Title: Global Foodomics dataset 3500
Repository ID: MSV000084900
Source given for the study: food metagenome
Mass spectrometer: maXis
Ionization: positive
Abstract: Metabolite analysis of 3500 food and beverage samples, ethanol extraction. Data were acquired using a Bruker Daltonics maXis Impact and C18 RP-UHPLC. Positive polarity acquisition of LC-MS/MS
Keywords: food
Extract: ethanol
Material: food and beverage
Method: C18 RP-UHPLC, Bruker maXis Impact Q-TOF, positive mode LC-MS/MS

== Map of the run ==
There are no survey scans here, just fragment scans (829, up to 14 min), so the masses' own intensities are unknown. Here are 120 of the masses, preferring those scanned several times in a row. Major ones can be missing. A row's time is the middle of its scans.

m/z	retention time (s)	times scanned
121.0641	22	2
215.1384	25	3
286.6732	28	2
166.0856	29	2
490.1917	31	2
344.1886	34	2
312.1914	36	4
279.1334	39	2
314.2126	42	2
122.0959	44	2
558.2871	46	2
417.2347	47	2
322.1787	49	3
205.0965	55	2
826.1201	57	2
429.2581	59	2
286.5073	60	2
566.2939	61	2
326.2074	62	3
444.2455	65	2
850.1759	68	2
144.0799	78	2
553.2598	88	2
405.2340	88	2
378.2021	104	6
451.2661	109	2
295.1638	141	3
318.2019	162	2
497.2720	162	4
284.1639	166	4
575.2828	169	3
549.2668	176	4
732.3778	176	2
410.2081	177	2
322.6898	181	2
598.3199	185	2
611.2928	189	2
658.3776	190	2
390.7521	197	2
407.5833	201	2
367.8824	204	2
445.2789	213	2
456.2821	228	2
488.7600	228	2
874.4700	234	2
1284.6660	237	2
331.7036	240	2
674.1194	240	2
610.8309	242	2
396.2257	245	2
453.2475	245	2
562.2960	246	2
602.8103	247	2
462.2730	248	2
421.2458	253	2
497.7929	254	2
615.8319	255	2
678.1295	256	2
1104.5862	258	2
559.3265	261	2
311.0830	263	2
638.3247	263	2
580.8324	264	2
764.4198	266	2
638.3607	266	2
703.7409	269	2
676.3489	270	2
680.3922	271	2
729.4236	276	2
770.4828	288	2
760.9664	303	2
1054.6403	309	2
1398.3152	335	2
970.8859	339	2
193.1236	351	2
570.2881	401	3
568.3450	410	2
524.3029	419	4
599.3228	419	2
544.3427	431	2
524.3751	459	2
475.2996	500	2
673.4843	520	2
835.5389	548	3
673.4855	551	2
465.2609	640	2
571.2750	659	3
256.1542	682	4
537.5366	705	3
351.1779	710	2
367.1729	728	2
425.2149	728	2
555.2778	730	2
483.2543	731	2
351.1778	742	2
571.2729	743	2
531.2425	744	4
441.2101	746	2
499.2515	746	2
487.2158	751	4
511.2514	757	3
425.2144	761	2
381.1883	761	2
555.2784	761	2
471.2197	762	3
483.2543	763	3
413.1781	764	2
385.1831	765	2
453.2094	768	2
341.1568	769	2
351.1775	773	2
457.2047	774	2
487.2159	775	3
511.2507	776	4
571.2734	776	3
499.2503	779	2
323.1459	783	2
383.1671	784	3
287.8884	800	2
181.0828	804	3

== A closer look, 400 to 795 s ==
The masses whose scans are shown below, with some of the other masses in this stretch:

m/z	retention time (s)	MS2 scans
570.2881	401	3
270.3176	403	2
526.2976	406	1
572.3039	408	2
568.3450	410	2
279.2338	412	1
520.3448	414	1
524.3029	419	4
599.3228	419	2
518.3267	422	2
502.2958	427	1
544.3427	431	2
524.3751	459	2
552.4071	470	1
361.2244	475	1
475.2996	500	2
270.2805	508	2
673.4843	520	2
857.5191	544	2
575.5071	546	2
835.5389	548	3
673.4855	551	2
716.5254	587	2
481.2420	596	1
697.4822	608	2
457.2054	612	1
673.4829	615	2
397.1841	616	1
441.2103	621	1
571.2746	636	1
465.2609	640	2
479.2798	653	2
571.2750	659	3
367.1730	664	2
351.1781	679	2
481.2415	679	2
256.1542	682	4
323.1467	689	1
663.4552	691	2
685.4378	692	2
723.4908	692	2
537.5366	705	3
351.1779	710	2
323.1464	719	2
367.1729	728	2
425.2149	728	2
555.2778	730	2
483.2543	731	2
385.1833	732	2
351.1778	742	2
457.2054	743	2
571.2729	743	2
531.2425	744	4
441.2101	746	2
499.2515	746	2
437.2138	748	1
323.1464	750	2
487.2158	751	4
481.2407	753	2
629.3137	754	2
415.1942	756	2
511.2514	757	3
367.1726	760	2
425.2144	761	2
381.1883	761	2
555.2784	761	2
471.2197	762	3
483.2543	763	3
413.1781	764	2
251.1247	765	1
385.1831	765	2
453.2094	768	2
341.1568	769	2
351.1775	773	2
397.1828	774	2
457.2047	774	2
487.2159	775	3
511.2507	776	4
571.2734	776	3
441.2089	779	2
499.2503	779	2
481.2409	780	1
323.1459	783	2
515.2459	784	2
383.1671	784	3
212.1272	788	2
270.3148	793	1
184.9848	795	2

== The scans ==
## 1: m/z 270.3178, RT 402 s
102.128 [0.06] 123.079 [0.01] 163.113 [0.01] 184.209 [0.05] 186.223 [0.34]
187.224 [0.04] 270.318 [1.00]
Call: Tentative composition C18H40N+. This scan alone may not settle the call.

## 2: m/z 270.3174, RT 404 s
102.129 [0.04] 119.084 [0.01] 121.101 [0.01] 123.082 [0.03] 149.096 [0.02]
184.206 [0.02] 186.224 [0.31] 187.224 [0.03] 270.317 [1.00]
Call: Assigned product ions: 184.206 C12H26N+, 102.129 C6H16N+. Ion formula C18H40N+; adduct and structure open.

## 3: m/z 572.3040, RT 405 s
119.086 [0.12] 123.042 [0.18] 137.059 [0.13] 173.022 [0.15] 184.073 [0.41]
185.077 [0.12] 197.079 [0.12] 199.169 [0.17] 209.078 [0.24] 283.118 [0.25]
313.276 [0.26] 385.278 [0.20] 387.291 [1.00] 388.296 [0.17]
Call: Tentatively the lipid LPS 22:5 (C28H46NO9P, [M+H]+). This scan alone may not settle the call.

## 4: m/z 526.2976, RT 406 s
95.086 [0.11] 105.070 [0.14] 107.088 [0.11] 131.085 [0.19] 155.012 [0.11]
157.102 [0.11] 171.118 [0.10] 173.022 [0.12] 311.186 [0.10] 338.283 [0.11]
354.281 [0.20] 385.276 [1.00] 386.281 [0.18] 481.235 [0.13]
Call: Precursor loses C2H7N to 481.235, C2H8NO4P to 385.276. Fragment formulas: 385.276 C25H37O3+, 354.281 C24H36NO+. Likely the lipid LPE 22:6 (C27H44NO7P, [M+H]+).

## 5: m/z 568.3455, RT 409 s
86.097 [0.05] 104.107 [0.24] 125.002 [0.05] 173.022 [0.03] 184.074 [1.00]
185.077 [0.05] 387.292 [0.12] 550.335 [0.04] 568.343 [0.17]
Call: Assigned product ions: 104.107 C5H14NO+, 86.097 C5H12N+. Likely the lipid LPC 22:6 (C30H50NO7P, [M+H]+).

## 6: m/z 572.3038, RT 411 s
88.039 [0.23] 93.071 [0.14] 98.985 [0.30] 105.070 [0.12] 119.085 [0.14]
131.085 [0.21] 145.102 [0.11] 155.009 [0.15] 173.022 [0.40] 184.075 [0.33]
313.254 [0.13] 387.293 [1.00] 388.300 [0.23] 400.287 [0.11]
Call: Peaks explained: 387.293 C25H39O3+, 98.985 H4O4P+. Tentatively the lipid LPS 22:5 (C28H46NO9P, [M+H]+).

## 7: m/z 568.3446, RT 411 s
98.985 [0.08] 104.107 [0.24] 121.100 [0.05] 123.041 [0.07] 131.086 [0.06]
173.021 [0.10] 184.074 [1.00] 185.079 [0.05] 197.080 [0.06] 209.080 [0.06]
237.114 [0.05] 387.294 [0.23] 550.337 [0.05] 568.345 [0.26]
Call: Assigned product ions: 173.021 C3H10O6P+, 104.107 C5H14NO+. Tentatively the lipid LPC 22:6 (C30H50NO7P, [M+H]+).

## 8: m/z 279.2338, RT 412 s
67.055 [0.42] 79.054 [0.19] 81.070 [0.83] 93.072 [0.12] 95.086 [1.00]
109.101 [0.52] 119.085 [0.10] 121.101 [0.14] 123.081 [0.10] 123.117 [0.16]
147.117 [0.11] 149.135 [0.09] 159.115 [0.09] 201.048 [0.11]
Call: Fragments: 95.086 C7H11+, 81.070 C6H9+. Likely the lipid FA 18:3 (C18H30O2, [M+H]+).

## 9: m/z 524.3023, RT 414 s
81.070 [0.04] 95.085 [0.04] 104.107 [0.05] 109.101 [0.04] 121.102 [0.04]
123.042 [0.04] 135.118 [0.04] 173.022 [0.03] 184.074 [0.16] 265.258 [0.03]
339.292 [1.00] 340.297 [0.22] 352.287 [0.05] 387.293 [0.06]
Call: Peaks explained: 352.287 C21H38NO3+, 339.292 C21H39O3+, 135.118 C10H15+, 109.101 C8H13+, 104.107 C5H14NO+, 81.070 C6H9+. Tentatively the lipid LPS 18:1 (C24H46NO9P, [M+H]+).

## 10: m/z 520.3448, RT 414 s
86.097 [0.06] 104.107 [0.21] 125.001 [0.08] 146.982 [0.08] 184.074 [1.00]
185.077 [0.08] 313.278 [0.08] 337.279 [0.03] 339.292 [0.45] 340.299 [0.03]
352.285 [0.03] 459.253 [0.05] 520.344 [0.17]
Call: C26H51NO7P+; most likely C26H50NO7P as [M+H]+. No structure assigned. This scan alone may not settle the call.

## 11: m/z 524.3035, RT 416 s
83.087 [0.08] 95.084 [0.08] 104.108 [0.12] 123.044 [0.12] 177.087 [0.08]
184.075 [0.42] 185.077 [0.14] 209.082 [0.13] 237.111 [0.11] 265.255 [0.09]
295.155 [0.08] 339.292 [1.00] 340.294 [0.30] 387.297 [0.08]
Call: Tentatively the lipid LPS 18:1 (C24H46NO9P, [M+H]+).

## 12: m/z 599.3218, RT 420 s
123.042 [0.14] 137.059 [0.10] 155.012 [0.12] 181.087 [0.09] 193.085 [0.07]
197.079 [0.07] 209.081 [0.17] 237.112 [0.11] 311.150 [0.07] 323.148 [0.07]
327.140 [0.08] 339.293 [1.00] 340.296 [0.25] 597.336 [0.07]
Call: Assigned ions: 237.112 C13H17O4+, 209.081 C11H13O4+, 123.042 C7H7O2+. Tentative composition C27H52O12P+.

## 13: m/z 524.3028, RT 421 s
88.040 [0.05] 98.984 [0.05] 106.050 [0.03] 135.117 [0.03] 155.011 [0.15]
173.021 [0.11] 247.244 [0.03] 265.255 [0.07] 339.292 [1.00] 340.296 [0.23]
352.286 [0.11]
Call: Tentatively the lipid LPS 18:1 (C24H46NO9P, [M+H]+).

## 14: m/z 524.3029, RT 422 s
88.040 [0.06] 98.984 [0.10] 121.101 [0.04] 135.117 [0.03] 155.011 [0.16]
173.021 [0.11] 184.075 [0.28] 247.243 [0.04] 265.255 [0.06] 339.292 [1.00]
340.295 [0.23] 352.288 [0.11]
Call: Peaks explained: 339.292 C21H39O3+, 265.255 C18H33O+, 98.984 H4O4P+, 88.040 C3H6NO2+. Tentatively the lipid LPS 18:1 (C24H46NO9P, [M+H]+).

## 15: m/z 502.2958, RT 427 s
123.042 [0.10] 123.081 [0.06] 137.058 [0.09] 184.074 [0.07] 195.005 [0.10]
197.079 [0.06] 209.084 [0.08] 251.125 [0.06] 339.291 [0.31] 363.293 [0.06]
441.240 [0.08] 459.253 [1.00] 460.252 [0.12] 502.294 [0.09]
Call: Precursor loses C3H6 to 460.252. Fragment formulas: 441.240 C21H39NaO6P+, 339.291 C21H39O3+, 123.042 C5H8NaO2+. Ion formula C23H46NNaO7P+; adduct and structure open. Some main peaks are unassigned, so the spectrum may be mixed.

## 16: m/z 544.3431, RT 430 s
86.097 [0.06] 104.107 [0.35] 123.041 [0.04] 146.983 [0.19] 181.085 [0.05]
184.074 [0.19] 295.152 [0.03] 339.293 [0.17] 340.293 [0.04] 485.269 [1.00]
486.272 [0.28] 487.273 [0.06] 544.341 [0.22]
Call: Precursor loses C3H9N to 485.269. Ion formula C26H52NNaO7P+; adduct and structure open.

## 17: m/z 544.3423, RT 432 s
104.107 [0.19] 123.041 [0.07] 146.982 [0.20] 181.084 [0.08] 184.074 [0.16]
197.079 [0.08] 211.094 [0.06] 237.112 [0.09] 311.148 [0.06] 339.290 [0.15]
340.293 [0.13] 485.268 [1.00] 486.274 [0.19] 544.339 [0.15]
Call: Precursor loses C3H9N to 485.268. Assigned ions: 485.268 C23H43NaO7P+, 339.290 C21H39O3+, 123.041 C5H8NaO2+, 104.107 C5H14NO+. Tentatively the lipid LPC 18:1 (C26H52NO7P, [M+Na]+).

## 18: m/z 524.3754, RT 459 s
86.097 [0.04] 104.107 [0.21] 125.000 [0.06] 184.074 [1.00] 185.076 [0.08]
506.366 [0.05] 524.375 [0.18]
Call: Tentative composition C26H55NO7P+. This scan alone may not settle the call.

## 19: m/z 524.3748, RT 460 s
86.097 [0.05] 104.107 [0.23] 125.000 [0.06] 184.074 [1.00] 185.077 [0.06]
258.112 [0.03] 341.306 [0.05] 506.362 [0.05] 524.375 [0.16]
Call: Ion formula C26H55NO7P+; adduct and structure open. Class: Glycerophospholipids. This scan alone may not settle the call.

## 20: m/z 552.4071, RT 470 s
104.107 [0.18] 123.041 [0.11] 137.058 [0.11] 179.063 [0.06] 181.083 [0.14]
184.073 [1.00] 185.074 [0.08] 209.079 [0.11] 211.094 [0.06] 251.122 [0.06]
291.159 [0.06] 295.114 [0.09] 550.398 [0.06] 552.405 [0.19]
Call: Peaks explained: 291.159 C17H23O4+, 211.094 C11H15O4+, 209.079 C11H13O4+, 137.058 C8H9O2+, 104.107 C5H14NO+. Tentative composition C28H59NO7P+.

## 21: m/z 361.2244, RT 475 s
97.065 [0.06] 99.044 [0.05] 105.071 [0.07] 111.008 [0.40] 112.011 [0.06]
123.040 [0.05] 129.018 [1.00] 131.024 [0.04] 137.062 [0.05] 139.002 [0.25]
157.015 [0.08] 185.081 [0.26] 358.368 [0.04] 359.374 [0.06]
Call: Assigned ions: 185.081 C9H13O4+, 129.018 C5H5O4+, 111.008 C5H3O3+, 105.071 C8H9+, 99.044 C5H7O2+, 97.065 C6H9O+. [M+H]+ of C18H32O7, probably Tributyl citrate, CCCCOC(=O)CC(O)(CC(=O)OCCCC)C(=O)OCCCC. Class: Carboxylic acids and derivatives.
Chance of each structure for C18H32O7 [M+H]+: Tributyl citrate, CCCCOC(=O)CC(O)(CC(=O)OCCCC)C(=O)OCCCC, p=78% | dibutyl 2-(1-butylperoxyethenyl)-2-hydroxybutanedioate, C=C(OOCCCC)C(O)(CC(=O)OCCCC)C(=O)OCCCC, p=5% | tris(2-methylpropyl) 2-hydroxypropane-1,2,3-tricarboxylate, CC(C)COC(=O)CC(O)(CC(=O)OCC(C)C)C(=O)OCC(C)C, p=4% | not listed, p=13%

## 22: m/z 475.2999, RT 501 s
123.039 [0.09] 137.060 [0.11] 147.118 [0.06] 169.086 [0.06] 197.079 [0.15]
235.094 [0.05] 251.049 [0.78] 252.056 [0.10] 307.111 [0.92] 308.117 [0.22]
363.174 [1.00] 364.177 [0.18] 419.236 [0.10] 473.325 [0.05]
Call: Precursor loses C4H8 to 419.236. Fragment formulas: 419.236 C24H36O4P+, 363.174 C20H28O4P+, 307.111 C16H20O4P+, 147.118 C11H15+. C28H44O4P+; most likely C28H43O4P as [M+H]+. No structure assigned. Class: Organic phosphoric acids and derivatives.

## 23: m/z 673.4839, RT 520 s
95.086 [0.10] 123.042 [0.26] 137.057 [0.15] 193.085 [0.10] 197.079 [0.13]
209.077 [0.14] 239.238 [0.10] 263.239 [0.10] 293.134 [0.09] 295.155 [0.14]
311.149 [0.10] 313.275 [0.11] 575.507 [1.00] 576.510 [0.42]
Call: Precursor loses H3PO4 to 575.507. Fragment formulas: 575.507 C37H67O4+, 313.275 C19H37O3+, 295.155 C16H23O5+, 197.079 C10H13O4+, 123.042 C7H7O2+, 95.086 C7H11+. C37H70O8P+; most likely C37H69O8P as [M+H]+. No structure assigned. Class: Glycerophospholipids.

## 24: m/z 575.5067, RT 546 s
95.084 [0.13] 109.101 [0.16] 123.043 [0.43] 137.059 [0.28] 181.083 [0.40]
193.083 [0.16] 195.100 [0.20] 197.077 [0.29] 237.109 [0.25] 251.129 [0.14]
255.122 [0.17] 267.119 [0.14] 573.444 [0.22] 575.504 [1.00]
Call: C37H67O4+; most likely C37H68O5 as [M+H-H2O]+. No structure assigned. This scan alone may not settle the call.

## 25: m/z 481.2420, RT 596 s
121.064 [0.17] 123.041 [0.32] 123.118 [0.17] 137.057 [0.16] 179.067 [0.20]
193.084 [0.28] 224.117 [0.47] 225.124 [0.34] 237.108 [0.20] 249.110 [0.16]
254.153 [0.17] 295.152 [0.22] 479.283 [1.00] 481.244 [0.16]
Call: Tentative composition C23H38NaO9+. This scan alone may not settle the call.

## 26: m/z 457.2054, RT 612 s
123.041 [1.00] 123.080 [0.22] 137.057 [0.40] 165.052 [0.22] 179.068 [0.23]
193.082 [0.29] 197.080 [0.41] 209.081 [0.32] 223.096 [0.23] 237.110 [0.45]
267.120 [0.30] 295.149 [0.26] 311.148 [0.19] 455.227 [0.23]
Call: Precursor loses C6H10O4 to 311.148, C6H10O5 to 295.149. Fragment formulas: 209.081 C11H13O4+, 193.082 C9H14NaO3+, 137.057 C6H10NaO2+, 123.041 C5H8NaO2+. C20H34NaO10+; most likely C20H34O10 as [M+Na]+. No structure assigned.

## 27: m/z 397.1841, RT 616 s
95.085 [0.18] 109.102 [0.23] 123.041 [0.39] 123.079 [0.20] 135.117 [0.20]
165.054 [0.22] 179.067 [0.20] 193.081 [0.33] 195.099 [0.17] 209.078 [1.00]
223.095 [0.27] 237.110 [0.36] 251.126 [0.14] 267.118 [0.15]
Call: Precursor loses C6H10O4 to 251.126. Fragments: 193.081 C9H14NaO3+, 135.117 C10H15+, 123.041 C5H8NaO2+, 109.102 C8H13+. C18H30NaO8+; most likely C18H30O8 as [M+Na]+. No structure assigned.

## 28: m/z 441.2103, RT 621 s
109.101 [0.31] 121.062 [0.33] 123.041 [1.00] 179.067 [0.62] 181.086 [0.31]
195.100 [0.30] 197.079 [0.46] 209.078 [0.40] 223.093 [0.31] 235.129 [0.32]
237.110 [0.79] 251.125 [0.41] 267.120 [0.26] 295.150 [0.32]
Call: Precursor loses C6H10O4 to 295.150. Tentative composition C20H34NaO9+. This scan alone may not settle the call.

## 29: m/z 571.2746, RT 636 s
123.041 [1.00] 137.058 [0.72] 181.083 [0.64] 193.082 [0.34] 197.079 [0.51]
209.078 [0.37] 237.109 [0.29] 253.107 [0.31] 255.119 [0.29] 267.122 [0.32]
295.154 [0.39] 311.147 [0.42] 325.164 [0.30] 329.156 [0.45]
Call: [2M+H]+ of C17H19NO3; a weak lead is Piperine, O=C(C=CC=Cc1ccc2c(c1)OCO2)N1CCCCC1 or something close to it. This ion alone may not settle the call.

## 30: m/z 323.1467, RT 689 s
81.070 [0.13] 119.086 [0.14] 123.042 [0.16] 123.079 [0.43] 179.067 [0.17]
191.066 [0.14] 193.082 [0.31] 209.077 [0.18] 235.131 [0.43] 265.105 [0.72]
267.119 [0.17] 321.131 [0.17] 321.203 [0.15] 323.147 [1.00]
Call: Tentative composition C15H24NaO6+. This scan alone may not settle the call.

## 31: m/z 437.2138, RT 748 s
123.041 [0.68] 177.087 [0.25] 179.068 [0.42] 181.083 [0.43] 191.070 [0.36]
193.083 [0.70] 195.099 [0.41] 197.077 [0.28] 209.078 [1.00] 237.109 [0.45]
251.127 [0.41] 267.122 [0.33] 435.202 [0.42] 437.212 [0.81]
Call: Tentative composition C21H34NaO8+. This scan alone may not settle the call.

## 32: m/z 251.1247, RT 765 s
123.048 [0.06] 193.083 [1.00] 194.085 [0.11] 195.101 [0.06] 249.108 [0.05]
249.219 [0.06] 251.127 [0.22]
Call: C12H20NaO4+; most likely C12H20O4 as [M+Na]+. No structure assigned.

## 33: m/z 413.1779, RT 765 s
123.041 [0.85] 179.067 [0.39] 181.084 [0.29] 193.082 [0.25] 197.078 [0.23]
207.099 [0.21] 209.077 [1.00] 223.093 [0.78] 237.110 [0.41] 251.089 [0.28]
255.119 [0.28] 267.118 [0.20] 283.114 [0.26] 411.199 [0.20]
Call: Precursor loses C6H10O4 to 267.118. Peaks explained: 209.077 C9H14NaO4+, 179.067 C8H12NaO3+, 123.041 C5H8NaO2+. C18H30NaO9+; most likely C18H30O9 as [M+Na]+. No structure assigned.

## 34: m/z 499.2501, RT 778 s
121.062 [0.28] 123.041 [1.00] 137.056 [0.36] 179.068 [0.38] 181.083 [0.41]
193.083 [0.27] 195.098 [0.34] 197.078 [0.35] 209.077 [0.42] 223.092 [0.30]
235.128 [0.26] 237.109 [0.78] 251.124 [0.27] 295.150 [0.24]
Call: Tentative composition C23H40NaO10+. This ion alone may not settle the call.

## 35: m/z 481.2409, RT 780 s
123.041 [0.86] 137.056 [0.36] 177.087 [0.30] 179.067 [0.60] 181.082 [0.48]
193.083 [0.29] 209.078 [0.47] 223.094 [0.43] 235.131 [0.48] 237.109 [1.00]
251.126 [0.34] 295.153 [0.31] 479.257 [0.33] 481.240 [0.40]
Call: Tentative composition C23H38NaO9+. This scan alone may not settle the call.

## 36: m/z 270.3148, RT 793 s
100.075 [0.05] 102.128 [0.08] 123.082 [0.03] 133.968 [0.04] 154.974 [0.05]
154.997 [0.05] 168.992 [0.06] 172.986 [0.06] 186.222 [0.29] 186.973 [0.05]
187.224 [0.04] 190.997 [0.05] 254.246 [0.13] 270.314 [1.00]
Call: Fragment formulas: 186.222 C12H28N+, 102.128 C6H16N+. Tentative composition C18H40N+.

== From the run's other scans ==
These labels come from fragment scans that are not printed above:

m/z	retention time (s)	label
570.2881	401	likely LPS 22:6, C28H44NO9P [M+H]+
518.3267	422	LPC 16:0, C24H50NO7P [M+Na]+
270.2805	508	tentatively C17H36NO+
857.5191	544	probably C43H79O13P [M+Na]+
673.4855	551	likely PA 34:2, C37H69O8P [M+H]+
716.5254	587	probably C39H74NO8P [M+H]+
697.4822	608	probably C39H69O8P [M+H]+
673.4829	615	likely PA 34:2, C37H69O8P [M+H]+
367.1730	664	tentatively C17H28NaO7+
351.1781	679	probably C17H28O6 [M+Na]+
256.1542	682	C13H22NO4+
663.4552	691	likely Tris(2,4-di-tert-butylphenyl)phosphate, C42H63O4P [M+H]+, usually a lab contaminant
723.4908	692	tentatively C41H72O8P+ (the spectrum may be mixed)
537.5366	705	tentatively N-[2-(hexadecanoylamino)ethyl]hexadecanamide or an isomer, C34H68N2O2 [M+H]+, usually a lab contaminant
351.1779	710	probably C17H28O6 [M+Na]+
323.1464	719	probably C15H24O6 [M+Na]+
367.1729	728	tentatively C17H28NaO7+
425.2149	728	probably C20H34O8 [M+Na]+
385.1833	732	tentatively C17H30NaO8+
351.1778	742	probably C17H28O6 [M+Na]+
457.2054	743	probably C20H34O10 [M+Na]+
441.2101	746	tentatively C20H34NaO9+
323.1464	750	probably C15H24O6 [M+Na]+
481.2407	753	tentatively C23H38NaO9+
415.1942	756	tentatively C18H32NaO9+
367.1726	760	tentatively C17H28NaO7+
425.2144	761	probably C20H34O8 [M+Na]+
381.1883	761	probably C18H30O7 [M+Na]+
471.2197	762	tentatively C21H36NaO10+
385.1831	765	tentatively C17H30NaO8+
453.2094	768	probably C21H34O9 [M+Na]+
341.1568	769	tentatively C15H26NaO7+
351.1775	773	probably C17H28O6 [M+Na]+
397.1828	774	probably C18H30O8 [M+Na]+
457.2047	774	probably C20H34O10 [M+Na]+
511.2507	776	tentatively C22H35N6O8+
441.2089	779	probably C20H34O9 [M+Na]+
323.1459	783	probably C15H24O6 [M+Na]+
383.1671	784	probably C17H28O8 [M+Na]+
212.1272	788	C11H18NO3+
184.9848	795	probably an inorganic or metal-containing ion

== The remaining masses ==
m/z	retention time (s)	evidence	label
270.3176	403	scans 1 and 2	tentatively C18H40N+
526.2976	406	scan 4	likely LPE 22:6, C27H44NO7P [M+H]+
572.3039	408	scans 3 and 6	tentatively LPS 22:5, C28H46NO9P [M+H]+
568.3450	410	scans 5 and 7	likely LPC 22:6, C30H50NO7P [M+H]+
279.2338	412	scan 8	likely FA 18:3, C18H30O2 [M+H]+
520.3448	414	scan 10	probably C26H50NO7P [M+H]+
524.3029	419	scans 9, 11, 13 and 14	tentatively LPS 18:1, C24H46NO9P [M+H]+
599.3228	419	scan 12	tentatively C27H52O12P+
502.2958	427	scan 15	probably C23H46NNaO7P+ (the spectrum may be mixed)
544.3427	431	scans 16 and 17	tentatively LPC 18:1, C26H52NO7P [M+Na]+
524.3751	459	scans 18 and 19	tentatively C26H55NO7P+
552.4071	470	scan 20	tentatively C28H59NO7P+
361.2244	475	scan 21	likely Tributyl citrate, C18H32O7 [M+H]+, usually a lab contaminant
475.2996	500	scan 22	probably C28H43O4P [M+H]+
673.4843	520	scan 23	probably C37H69O8P [M+H]+
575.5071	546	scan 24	probably C37H68O5 [M+H-H2O]+
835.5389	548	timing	probably [M+H]+ of the molecule that gives 857.5191 (C43H79O13P)
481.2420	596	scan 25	tentatively C23H38NaO9+
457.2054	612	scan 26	probably C20H34O10 [M+Na]+
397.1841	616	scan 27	probably C18H30O8 [M+Na]+
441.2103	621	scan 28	tentatively C20H34NaO9+
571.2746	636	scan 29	tentatively Piperine or an isomer, C17H19NO3 [2M+H]+
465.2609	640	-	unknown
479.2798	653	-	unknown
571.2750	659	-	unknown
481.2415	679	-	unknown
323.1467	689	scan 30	tentatively C15H24NaO6+
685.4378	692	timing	probably [M+Na]+ of the molecule that gives 663.4552 (likely Tris(2,4-di-tert-butylphenyl)phosphate), usually a lab contaminant
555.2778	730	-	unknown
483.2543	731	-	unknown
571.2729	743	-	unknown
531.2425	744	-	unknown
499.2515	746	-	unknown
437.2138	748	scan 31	tentatively C21H34NaO8+
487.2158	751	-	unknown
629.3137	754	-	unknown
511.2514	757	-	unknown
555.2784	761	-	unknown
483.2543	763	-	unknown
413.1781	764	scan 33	probably C18H30O9 [M+Na]+
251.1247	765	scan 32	probably C12H20O4 [M+Na]+
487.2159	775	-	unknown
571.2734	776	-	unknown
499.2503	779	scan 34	tentatively C23H40NaO10+
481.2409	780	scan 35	tentatively C23H38NaO9+
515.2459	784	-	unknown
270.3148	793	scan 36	tentatively C18H40N+

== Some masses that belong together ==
- At 544 s, 2 masses probably come from one molecule, C43H79O13P: 857.5191 [M+Na]+ and 835.5389 [M+H]+.
- At 691 s, 2 masses probably come from one molecule, likely Tris(2,4-di-tert-butylphenyl)phosphate (C42H63O4P), usually a lab contaminant: 663.4552 [M+H]+ and 685.4378 [M+Na]+.